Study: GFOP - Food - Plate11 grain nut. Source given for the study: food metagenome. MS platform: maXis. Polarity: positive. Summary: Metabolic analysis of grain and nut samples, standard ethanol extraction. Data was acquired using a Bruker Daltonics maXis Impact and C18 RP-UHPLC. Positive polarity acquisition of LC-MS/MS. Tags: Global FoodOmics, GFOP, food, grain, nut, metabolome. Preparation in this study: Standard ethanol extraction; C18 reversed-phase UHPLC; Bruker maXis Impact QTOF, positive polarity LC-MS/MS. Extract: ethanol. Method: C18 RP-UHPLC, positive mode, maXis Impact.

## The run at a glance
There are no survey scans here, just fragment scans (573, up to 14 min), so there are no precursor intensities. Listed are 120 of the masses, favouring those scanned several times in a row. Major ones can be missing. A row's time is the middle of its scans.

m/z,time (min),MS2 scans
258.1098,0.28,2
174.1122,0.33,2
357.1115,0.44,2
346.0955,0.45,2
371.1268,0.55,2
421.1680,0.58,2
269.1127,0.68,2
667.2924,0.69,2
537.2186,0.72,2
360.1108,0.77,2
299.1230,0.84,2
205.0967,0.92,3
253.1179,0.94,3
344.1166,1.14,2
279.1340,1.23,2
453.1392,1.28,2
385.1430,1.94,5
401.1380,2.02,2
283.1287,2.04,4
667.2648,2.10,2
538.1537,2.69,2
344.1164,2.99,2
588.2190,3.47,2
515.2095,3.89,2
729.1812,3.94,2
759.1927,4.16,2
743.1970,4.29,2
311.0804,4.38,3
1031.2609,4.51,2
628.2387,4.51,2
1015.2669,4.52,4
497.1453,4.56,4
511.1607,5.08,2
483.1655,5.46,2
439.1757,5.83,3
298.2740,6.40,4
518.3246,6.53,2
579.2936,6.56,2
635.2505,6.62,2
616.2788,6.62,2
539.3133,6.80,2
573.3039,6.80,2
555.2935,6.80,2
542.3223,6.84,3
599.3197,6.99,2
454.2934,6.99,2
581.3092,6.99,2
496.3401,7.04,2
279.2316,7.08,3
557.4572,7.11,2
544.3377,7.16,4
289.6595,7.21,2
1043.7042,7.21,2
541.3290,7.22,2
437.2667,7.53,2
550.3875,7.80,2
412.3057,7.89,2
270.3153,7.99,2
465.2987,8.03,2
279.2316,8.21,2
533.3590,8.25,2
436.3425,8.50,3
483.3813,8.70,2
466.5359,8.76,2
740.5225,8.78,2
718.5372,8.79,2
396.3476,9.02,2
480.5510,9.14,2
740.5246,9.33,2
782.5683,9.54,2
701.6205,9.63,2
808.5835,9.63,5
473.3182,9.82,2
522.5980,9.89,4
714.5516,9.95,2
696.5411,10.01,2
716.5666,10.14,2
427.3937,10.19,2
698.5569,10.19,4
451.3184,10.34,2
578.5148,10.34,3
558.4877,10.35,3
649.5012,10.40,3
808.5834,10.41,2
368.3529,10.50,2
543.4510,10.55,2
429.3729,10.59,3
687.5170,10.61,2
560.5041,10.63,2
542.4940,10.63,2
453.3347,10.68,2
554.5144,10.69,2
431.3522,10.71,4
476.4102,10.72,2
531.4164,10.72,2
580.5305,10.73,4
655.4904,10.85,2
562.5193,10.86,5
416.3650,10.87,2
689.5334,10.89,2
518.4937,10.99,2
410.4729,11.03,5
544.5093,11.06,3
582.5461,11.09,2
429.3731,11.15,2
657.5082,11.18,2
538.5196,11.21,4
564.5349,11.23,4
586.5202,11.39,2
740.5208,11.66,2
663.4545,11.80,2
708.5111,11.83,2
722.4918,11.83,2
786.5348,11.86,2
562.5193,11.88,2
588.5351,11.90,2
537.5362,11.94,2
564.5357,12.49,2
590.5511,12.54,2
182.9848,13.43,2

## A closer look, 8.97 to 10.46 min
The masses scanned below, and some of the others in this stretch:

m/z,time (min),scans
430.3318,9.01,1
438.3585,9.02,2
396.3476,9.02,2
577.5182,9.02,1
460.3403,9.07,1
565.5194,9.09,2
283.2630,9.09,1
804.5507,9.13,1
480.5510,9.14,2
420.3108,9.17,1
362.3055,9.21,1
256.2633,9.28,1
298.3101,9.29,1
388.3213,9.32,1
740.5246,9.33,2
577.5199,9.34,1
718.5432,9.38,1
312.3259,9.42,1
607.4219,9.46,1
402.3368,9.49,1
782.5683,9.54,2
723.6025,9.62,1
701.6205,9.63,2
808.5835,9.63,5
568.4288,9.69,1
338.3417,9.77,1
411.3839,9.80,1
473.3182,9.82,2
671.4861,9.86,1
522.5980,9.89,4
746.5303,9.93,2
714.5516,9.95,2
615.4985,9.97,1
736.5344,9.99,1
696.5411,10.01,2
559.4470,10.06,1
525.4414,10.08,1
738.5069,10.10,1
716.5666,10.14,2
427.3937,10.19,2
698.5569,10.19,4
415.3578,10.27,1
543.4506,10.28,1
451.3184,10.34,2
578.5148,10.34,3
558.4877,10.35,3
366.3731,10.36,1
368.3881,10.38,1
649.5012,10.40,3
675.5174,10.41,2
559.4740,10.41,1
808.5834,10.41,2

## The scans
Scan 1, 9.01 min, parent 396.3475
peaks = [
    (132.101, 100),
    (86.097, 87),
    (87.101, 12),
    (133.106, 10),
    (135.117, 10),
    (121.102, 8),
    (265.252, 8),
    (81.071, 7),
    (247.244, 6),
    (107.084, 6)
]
Likely the lipid FA 18:1 amide of leucine (C24H45NO3, [M+H]+).
Peak formulas, by exact mass: 265.252: C18H33O+ (C6H13NO2 lost) | 135.117: C10H15+ | 132.101: C6H14NO2+ | 86.097: C5H12N+

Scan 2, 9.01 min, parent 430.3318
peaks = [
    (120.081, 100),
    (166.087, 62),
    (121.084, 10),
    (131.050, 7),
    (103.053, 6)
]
C27H44NO3+; most likely C27H43NO3 as [M+H]+. No structure assigned.
Peak formulas, by exact mass: 166.087: C9H12NO2+ | 131.050: C9H7O+ | 120.081: C8H10N+ | 103.053: C8H7+

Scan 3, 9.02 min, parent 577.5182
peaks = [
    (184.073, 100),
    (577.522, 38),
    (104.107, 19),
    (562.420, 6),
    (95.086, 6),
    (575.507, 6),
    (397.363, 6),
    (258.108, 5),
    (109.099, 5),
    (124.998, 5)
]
Low-mass fragments fit 104.107 C5H14NO+, 95.086 C7H11+. Commonly read as 104.107 (choline), though other structures fit.

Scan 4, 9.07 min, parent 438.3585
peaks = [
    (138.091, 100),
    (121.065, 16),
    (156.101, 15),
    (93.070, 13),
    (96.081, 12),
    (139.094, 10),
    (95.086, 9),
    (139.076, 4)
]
Formula only (level 4): C26H47NO4, [M+H]+.
Peak formulas, by exact mass: 156.101: C8H14NO2+ | 139.076: C8H11O2+ | 138.091: C8H12NO+ | 121.065: C8H9O+ | 96.081: C6H10N+ | 95.086: C7H11+ | 93.070: C7H9+

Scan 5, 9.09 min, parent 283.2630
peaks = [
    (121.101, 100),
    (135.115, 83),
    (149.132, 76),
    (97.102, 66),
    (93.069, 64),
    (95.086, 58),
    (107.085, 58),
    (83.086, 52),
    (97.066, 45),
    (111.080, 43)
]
Tentative composition C18H35O2+. This scan alone may not settle the call.
Peak formulas, by exact mass: 149.132: C11H17+ | 121.101: C9H13+ | 111.080: C7H11O+ (C11H24O lost) | 107.085: C8H11+ | 97.102: C7H13+ (C11H22O2 lost) | 95.086: C7H11+ (C11H24O2 lost) | 93.069: C7H9+ | 83.086: C6H11+
Candidates for C18H34O2 [M+H]+, with the chance of each: CC(CCCC(C)(C)O)C1CCC2C(O)CCCC12C (21%) | CC(C)C(O)CCC(C)C1CCC2C(O)CCCC12C (5%) | something else (74%)

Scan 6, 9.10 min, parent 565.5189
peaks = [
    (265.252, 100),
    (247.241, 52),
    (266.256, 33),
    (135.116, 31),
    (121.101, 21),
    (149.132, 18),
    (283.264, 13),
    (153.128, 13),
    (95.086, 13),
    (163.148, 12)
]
The ion is C36H69O4+. Class: Fatty Acyls.
Peak formulas, by exact mass: 283.264: C18H35O2+ | 265.252: C18H33O+ | 247.241: C18H31+ | 163.148: C12H19+ | 153.128: C10H17O+ | 149.132: C11H17+ | 135.116: C10H15+ | 121.101: C9H13+ | 95.086: C7H11+

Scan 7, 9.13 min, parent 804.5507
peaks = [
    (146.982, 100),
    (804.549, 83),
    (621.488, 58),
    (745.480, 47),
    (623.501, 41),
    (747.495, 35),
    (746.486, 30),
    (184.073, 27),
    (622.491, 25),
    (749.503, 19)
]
Tentative composition C44H80NNaO8P+.
Peak formulas, by exact mass: 804.549: C44H80NNaO8P+ (precursor) | 746.486: C41H72NaO8P+• | 745.480: C41H71NaO8P+ (C3H9N lost) | 621.488: C41H65O4+ | 146.982: C2H5NaO4P+

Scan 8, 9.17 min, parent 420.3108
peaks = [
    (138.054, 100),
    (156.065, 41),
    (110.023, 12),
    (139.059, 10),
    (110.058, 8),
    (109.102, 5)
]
The ion is C25H42NO4+.
Peak formulas, by exact mass: 156.065: C7H10NO3+ | 138.054: C7H8NO2+ | 110.023: C5H4NO2+ | 109.102: C8H13+

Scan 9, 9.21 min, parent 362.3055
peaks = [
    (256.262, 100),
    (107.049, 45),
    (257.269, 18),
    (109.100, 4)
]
The ion is C23H40NO2+.
Peak formulas, by exact mass: 256.262: C16H34NO+ (C7H6O lost) | 107.049: C7H7O+

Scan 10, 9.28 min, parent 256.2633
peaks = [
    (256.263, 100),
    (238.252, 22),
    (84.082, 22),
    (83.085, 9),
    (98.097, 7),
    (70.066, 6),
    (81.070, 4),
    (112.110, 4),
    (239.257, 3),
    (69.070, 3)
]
C16H34NO+; most likely C16H33NO as [M+H]+. No structure assigned.
Peak formulas, by exact mass: 256.263: C16H34NO+ (precursor) | 238.252: C16H32N+ (H2O lost) | 98.097: C6H12N+ (C10H22O lost) | 84.082: C5H10N+ (C11H24O lost) | 83.085: C6H11+ (C10H23NO lost) | 81.070: C6H9+ | 70.066: C4H8N+ (C12H26O lost) | 69.070: C5H9+ (C11H25NO lost)

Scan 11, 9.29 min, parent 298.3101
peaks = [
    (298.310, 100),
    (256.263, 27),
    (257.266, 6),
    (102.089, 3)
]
C19H40NO+; most likely C19H39NO as [M+H]+. No structure assigned.
Peak formulas, by exact mass: 298.310: C19H40NO+ (precursor) | 256.263: C16H34NO+ (C3H6 lost)
Candidates for C19H39NO [M+H]+, with the chance of each: Hexadecanoic acid propylamide, CCCCCCCCCCCCCCCC(=O)NCCC (15%) | Palmitoylisopropylamide, CCCCCCCCCCCCCCCC(=O)NC(C)C (9%) | something else (76%)

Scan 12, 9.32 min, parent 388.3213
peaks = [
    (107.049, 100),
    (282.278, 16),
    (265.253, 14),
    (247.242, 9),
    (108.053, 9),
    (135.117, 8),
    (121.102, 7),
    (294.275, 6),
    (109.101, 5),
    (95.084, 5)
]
C25H42NO2+; most likely C25H41NO2 as [M+H]+. No structure assigned.
Peak formulas, by exact mass: 282.278: C18H36NO+ (C7H6O lost) | 265.253: C18H33O+ (C7H9NO lost) | 247.242: C18H31+ (C7H11NO2 lost) | 135.117: C10H15+ | 109.101: C8H13+ | 107.049: C7H7O+ | 95.084: C7H11+

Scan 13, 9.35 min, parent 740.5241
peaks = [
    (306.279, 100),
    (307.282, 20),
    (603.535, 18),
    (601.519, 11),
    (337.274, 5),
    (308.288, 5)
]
[M+H]+ of C41H74NO8P: LNAPE 18:2/N-18:2, CCCCCC=CCC=CCCCCCCCC(=O)NCCOP(=O)(O)OCC(O)COC(=O)CCCCCCCC=CCC=CCCCCC, or an isomer much like it. Class: Glycerophospholipids.
Peak formulas, by exact mass: 603.535: C39H71O4+ (C2H4NO4P lost) | 601.519: C39H69O4+ (C2H6NO4P lost) | 337.274: C21H37O3+ | 306.279: C20H36NO+
Candidates for C41H74NO8P [M+H]+, with the chance of each: LNAPE 18:2/N-18:2, CCCCCC=CCC=CCCCCCCCC(=O)NCCOP(=O)(O)OCC(O)COC(=O)CCCCCCCC=CCC=CCCCCC (35%) | something else (65%)

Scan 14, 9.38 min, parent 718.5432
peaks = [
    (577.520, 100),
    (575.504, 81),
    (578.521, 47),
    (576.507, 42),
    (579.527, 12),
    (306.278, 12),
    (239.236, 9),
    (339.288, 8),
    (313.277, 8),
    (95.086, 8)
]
C39H77NO8P+; most likely C39H76NO8P as [M+H]+. No structure assigned.
Peak formulas, by exact mass: 577.520: C37H69O4+ (C2H8NO4P lost) | 575.504: C37H67O4+ | 339.288: C21H39O3+ | 306.278: C20H36NO+ | 239.236: C16H31O+

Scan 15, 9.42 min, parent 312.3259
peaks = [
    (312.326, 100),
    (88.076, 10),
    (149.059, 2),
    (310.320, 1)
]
The ion is C20H42NO+.
Peak formulas, by exact mass: 88.076: C4H10NO+

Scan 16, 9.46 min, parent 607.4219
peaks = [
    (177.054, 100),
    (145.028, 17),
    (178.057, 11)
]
The ion is C35H59O8+.
Peak formulas, by exact mass: 177.054: C10H9O3+ | 145.028: C9H5O2+

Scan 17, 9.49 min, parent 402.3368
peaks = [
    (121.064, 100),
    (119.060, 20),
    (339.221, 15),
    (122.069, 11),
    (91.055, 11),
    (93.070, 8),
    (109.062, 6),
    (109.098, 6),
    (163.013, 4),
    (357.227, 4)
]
Low-mass fragments fit 119.060 C7H7N2+, 93.070 C7H9+. Ranked ion formulas (unconfirmed): C26H44NO2+, score 0.46.

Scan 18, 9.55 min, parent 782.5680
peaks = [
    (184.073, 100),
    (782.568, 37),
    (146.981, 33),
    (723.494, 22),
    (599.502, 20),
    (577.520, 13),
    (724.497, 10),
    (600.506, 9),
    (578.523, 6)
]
The ion is C42H82NNaO8P+.
Peak formulas, by exact mass: 782.568: C42H82NNaO8P+ (precursor) | 723.494: C39H73NaO8P+ (C3H9N lost) | 577.520: C37H69O4+ | 146.981: C2H5NaO4P+

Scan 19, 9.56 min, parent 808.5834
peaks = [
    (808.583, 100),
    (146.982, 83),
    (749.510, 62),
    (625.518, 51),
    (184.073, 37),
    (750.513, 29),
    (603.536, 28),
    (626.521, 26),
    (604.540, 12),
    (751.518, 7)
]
C44H84NNaO8P+; most likely C44H84NO8P as [M+Na]+. No structure assigned.
Peak formulas, by exact mass: 808.583: C44H84NNaO8P+ (precursor) | 749.510: C41H75NaO8P+ (C3H9N lost) | 626.521: C35H74NNaO4P+ (C9H10O4 lost) | 146.982: C2H5NaO4P+

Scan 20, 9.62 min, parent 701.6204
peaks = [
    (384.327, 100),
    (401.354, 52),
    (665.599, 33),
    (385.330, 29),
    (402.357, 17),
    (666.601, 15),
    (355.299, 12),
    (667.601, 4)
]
Tentative composition C44H81N2O4+.
Peak formulas, by exact mass: 665.599: C44H77N2O2+ (2 H2O lost) | 401.354: C26H45N2O+ | 384.327: C26H42NO+ | 355.299: C25H39O+
Candidates for C44H80N2O4 [M+H]+, with the chance of each: CCCCCCC(O)CCCCCCCCCCC(=O)NCc1cccc(CNC(=O)CCCCCCCCCCC(O)CCCCCC)c1 (28%) | CCCCCCC(O)CCCCCCCCCCC(=O)NCc1ccc(CNC(=O)CCCCCCCCCCC(O)CCCCCC)cc1 (17%) | CCCCCCCC(O)CCCCCCCCCC(=O)NCc1cccc(CNC(=O)CCCCCCCCCC(O)CCCCCCC)c1 (3%) | something else (52%)

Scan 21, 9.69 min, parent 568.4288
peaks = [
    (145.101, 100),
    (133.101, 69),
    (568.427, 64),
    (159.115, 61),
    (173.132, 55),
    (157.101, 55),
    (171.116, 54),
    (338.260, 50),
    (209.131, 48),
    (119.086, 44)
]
Low-mass fragments fit 173.132 C13H17+, 171.116 C13H15+, 157.101 C12H13+, 145.101 C11H13+, 133.101 C10H13+, 119.086 C9H11+.

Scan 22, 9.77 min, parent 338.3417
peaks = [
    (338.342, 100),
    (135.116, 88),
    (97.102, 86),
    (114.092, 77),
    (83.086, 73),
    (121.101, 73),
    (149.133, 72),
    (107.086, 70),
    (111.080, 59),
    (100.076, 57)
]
C22H44NO+; most likely C22H43NO as [M+H]+. No structure assigned.
Peak formulas, by exact mass: 338.342: C22H44NO+ (precursor) | 149.133: C11H17+ | 135.116: C10H15+ | 121.101: C9H13+ | 114.092: C6H12NO+ | 111.080: C7H11O+ | 107.086: C8H11+ | 100.076: C5H10NO+ | 97.102: C7H13+ | 83.086: C6H11+

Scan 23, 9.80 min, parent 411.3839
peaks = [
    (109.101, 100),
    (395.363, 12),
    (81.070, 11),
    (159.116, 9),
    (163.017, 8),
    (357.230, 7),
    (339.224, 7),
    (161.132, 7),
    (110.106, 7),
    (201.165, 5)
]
Ranked ion formulas (unconfirmed): C26H51O3+, score 0.81. If right, neutral C26H50O3, [M+H]+. Under C26H51O3+: fragments: 161.132 C12H17+, 159.116 C12H15+, 109.101 C8H13+, 81.070 C6H9+.

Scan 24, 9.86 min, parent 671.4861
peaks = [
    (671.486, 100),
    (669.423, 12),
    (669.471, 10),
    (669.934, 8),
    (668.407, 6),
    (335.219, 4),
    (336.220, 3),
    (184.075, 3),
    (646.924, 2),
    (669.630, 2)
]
Tentative composition C39H68NaO7+. This ion alone may not settle the call.

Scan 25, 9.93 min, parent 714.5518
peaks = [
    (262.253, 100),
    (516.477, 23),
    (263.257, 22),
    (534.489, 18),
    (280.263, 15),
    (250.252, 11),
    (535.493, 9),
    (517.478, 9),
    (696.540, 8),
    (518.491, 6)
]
A weak lead: HexCer 34:2;O3, C40H75NO9, [M+H]+.
Peak formulas, by exact mass: 696.540: C40H74NO8+ (H2O lost) | 534.489: C34H64NO3+ (C6H12O6 lost) | 518.491: C34H64NO2+ (C6H12O7 lost) | 516.477: C34H62NO2+ (C6H14O7 lost) | 280.263: C18H34NO+ | 262.253: C18H32N+ | 250.252: C17H32N+

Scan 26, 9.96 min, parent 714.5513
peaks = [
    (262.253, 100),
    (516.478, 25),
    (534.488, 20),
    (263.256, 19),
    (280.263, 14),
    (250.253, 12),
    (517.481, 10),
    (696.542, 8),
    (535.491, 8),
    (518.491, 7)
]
A weak lead: HexCer 34:2;O3, C40H75NO9, [M+H]+.
Peak formulas, by exact mass: 696.542: C40H74NO8+ (H2O lost) | 534.488: C34H64NO3+ (C6H12O6 lost) | 518.491: C34H64NO2+ (C6H12O7 lost) | 516.478: C34H62NO2+ (C6H14O7 lost) | 280.263: C18H34NO+ | 262.253: C18H32N+ | 250.253: C17H32N+

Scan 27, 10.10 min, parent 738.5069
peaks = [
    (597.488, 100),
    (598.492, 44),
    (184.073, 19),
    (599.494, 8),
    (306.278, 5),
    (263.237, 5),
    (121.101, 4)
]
The ion is C41H73NO8P+.
Peak formulas, by exact mass: 597.488: C39H65O4+ (C2H8NO4P lost) | 306.278: C20H36NO+ | 263.237: C18H31O+ | 184.073: C5H15NO4P+ | 121.101: C9H13+

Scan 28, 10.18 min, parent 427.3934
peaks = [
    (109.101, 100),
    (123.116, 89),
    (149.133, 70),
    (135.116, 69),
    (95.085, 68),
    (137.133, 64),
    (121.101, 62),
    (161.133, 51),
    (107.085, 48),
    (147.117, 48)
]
C30H51O+; most likely C30H50O as [M+H]+. No structure assigned.
Peak formulas, by exact mass: 161.133: C12H17+ | 149.133: C11H17+ | 147.117: C11H15+ | 137.133: C10H17+ | 135.116: C10H15+ | 123.116: C9H15+ | 121.101: C9H13+ | 109.101: C8H13+ | 107.085: C8H11+ | 95.085: C7H11+
Candidates for C30H50O [M+H]+, with the chance of each: Friedelin, CC1C(=O)CCC2C1(C)CCC1C2(C)CCC2(C)C3CC(C)(C)CCC3(C)CCC12C (48%) | Germanicol, CC1(C)C=C2C3CCC4C5(C)CCC(O)C(C)(C)C5CCC4(C)C3(C)CCC2(C)CC1 (8%) | CC1C(=O)CCC2C1(C)CCC1(C)C3(C)CCC4(C)CCC(C)(C)CC4C3CCC21C (5%) | CC1CC(C)(C)CC2C1CCC1(C)C3CCC4(C)C(C)C(=O)CCC4C3(C)CCC21C (3%) | something else (36%)

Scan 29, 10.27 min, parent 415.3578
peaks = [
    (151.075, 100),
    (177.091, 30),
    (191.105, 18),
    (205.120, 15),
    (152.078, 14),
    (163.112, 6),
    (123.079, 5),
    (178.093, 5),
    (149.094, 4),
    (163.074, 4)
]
Ranked ion formulas (unconfirmed): C28H47O2+, score 0.86. Under C28H47O2+: assigned product ions: 191.105 C12H15O2+, 177.091 C11H13O2+, 163.112 C11H15O+, 151.075 C9H11O2+.

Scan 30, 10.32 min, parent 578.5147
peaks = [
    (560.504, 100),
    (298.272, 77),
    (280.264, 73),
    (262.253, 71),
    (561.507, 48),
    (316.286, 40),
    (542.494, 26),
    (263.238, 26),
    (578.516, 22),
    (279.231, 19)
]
The ion is C36H68NO4+.
Peak formulas, by exact mass: 578.516: C36H68NO4+ (precursor) | 560.504: C36H66NO3+ (H2O lost) | 542.494: C36H64NO2+ (2 H2O lost) | 316.286: C18H38NO3+ | 298.272: C18H36NO2+ | 280.264: C18H34NO+ | 279.231: C18H31O2+ | 263.238: C18H31O+ | 262.253: C18H32N+

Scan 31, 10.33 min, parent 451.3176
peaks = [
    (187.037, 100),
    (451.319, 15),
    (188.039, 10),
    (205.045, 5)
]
Tentative composition C28H44NaO3+. This ion alone may not settle the call.
Peak formulas, by exact mass: 451.319: C28H44NaO3+ (precursor) | 187.037: C9H8NaO3+

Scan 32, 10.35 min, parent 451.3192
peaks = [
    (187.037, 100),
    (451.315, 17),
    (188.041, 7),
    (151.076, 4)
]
Tentative composition C28H44NaO3+. This ion alone may not settle the call.
Peak formulas, by exact mass: 451.315: C28H44NaO3+ (precursor) | 187.037: C9H8NaO3+ | 151.076: C9H11O2+

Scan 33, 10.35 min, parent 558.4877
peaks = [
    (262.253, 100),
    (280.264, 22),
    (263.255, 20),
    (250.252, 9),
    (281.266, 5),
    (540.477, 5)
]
C36H64NO3+; most likely C36H63NO3 as [M+H]+. No structure assigned.
Peak formulas, by exact mass: 540.477: C36H62NO2+ (H2O lost) | 280.264: C18H34NO+ | 262.253: C18H32N+ | 250.252: C17H32N+

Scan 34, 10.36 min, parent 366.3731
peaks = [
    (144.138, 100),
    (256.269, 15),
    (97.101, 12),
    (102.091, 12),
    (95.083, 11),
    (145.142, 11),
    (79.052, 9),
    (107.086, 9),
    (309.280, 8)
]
C24H48NO+; most likely C24H47NO as [M+H]+. No structure assigned.
Peak formulas, by exact mass: 144.138: C8H18NO+ | 107.086: C8H11+ | 102.091: C5H12NO+ | 97.101: C7H13+

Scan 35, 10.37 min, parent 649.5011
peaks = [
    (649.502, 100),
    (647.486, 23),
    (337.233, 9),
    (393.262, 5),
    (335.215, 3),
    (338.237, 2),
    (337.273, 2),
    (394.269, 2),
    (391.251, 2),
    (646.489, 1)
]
Tentative composition C37H70NaO7+.

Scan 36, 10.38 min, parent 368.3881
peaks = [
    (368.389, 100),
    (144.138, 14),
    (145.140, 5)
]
The ion is C24H50NO+.
Peak formulas, by exact mass: 368.389: C24H50NO+ (precursor) | 144.138: C8H18NO+
Candidates for C24H49NO [M+H]+, with the chance of each: N-hexadecyloctanamide, CCCCCCCCCCCCCCCCNC(=O)CCCCCCC (7%) | N-hexadecyl-2-propylpentanamide, CCCCCCCCCCCCCCCCNC(=O)C(CCC)CCC (3%) | something else (90%)

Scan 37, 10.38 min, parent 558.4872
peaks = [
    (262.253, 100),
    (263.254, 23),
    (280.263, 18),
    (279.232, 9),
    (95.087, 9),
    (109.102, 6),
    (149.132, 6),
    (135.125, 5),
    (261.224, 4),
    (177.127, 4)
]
C36H64NO3+; most likely C36H63NO3 as [M+H]+. No structure assigned.
Peak formulas, by exact mass: 280.263: C18H34NO+ | 279.232: C18H31O2+ | 262.253: C18H32N+ | 177.127: C12H17O+ | 149.132: C11H17+ | 109.102: C8H13+

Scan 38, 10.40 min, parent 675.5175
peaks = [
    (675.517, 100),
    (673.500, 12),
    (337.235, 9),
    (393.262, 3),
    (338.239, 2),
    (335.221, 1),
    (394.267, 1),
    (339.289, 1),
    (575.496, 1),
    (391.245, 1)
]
The ion is C39H72NaO7+.

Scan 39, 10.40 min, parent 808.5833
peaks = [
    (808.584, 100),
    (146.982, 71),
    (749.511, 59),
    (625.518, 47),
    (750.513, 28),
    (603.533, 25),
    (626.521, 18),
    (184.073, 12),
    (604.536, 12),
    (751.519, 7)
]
C44H84NNaO8P+; most likely C44H84NO8P as [M+Na]+. No structure assigned.
Peak formulas, by exact mass: 808.584: C44H84NNaO8P+ (precursor) | 749.511: C41H75NaO8P+ (C3H9N lost) | 146.982: C2H5NaO4P+

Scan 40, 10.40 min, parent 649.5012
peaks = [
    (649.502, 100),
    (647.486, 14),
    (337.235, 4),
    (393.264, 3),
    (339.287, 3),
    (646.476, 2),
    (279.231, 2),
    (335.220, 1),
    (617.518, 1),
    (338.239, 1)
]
Tentative composition C37H70NaO7+. This scan alone may not settle the call.

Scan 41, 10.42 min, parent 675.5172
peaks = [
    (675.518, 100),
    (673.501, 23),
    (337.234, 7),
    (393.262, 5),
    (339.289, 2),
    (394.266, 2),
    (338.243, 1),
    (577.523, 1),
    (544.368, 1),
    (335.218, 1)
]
The ion is C39H72NaO7+.

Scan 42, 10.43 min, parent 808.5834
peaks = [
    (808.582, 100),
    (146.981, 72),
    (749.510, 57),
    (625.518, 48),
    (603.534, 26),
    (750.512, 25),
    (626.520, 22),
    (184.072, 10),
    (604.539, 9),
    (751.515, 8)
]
C44H84NNaO8P+; most likely C44H84NO8P as [M+Na]+. No structure assigned.
Peak formulas, by exact mass: 808.582: C44H84NNaO8P+ (precursor) | 749.510: C41H75NaO8P+ (C3H9N lost) | 146.981: C2H5NaO4P+

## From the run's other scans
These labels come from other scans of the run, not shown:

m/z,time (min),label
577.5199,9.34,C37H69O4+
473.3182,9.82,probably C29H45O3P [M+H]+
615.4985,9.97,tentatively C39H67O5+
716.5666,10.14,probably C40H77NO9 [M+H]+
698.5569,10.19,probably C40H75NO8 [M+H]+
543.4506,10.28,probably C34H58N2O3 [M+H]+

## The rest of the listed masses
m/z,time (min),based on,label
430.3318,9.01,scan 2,probably C27H43NO3 [M+H]+
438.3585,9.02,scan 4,probably C26H47NO4 [M+H]+
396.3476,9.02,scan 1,"likely FA 18:1 amide of leucine, C24H45NO3 [M+H]+"
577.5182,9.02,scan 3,unknown
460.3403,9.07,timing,probably [M+Na]+ of the molecule that gives 438.3585 (C26H47NO4)
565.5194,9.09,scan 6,C36H69O4+
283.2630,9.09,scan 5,tentatively C18H35O2+
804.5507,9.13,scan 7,tentatively C44H80NNaO8P+
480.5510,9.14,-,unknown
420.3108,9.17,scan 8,C25H42NO4+
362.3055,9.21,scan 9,C23H40NO2+
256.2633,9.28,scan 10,probably C16H33NO [M+H]+
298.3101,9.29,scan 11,probably C19H39NO [M+H]+
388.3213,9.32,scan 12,probably C25H41NO2 [M+H]+
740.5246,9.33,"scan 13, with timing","LNAPE 18:2/N-18:2 or an isomer, C41H74NO8P [M+H]+, though it may just be [M+Na]+ of the molecule that gives 718.5432 (C39H76NO8P)"
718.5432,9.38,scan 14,probably C39H76NO8P [M+H]+
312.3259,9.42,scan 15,C20H42NO+
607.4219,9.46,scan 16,C35H59O8+
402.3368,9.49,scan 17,unknown
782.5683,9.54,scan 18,C42H82NNaO8P+
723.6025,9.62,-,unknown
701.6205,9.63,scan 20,tentatively C44H81N2O4+
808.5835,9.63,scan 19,probably C44H84NO8P [M+Na]+
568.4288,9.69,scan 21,unknown
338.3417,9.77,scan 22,probably C22H43NO [M+H]+
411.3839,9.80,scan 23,unknown
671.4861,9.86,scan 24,tentatively C39H68NaO7+
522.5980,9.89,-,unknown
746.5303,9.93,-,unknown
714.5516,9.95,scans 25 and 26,"tentatively HexCer 34:2;O3, C40H75NO9 [M+H]+"
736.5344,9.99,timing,probably [M+Na]+ of the molecule that gives 714.5516 (tentatively HexCer 34:2;O3)
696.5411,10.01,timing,probably [M+H-H2O]+ of the molecule that gives 714.5516 (tentatively HexCer 34:2;O3)
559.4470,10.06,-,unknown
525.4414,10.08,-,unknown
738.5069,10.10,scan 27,C41H73NO8P+
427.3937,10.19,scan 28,probably C30H50O [M+H]+
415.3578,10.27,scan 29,unknown
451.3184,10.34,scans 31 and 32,tentatively C28H44NaO3+
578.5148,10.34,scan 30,C36H68NO4+
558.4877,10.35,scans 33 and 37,probably C36H63NO3 [M+H]+
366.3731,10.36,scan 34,probably C24H47NO [M+H]+
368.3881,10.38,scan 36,C24H50NO+
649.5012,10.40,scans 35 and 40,tentatively C37H70NaO7+
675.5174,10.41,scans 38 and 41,probably C39H72NaO7+
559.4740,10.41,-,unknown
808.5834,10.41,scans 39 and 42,probably C44H84NO8P [M+Na]+

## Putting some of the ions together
- At 9.02 min, 2 masses probably come from one molecule, C26H47NO4: 438.3585 [M+H]+ and 460.3403 [M+Na]+.
- At 9.95 min, 3 masses probably come from one molecule, tentatively HexCer 34:2;O3 (C40H75NO9): 714.5516 [M+H]+, 736.5344 [M+Na]+ and 696.5411 [M+H-H2O]+.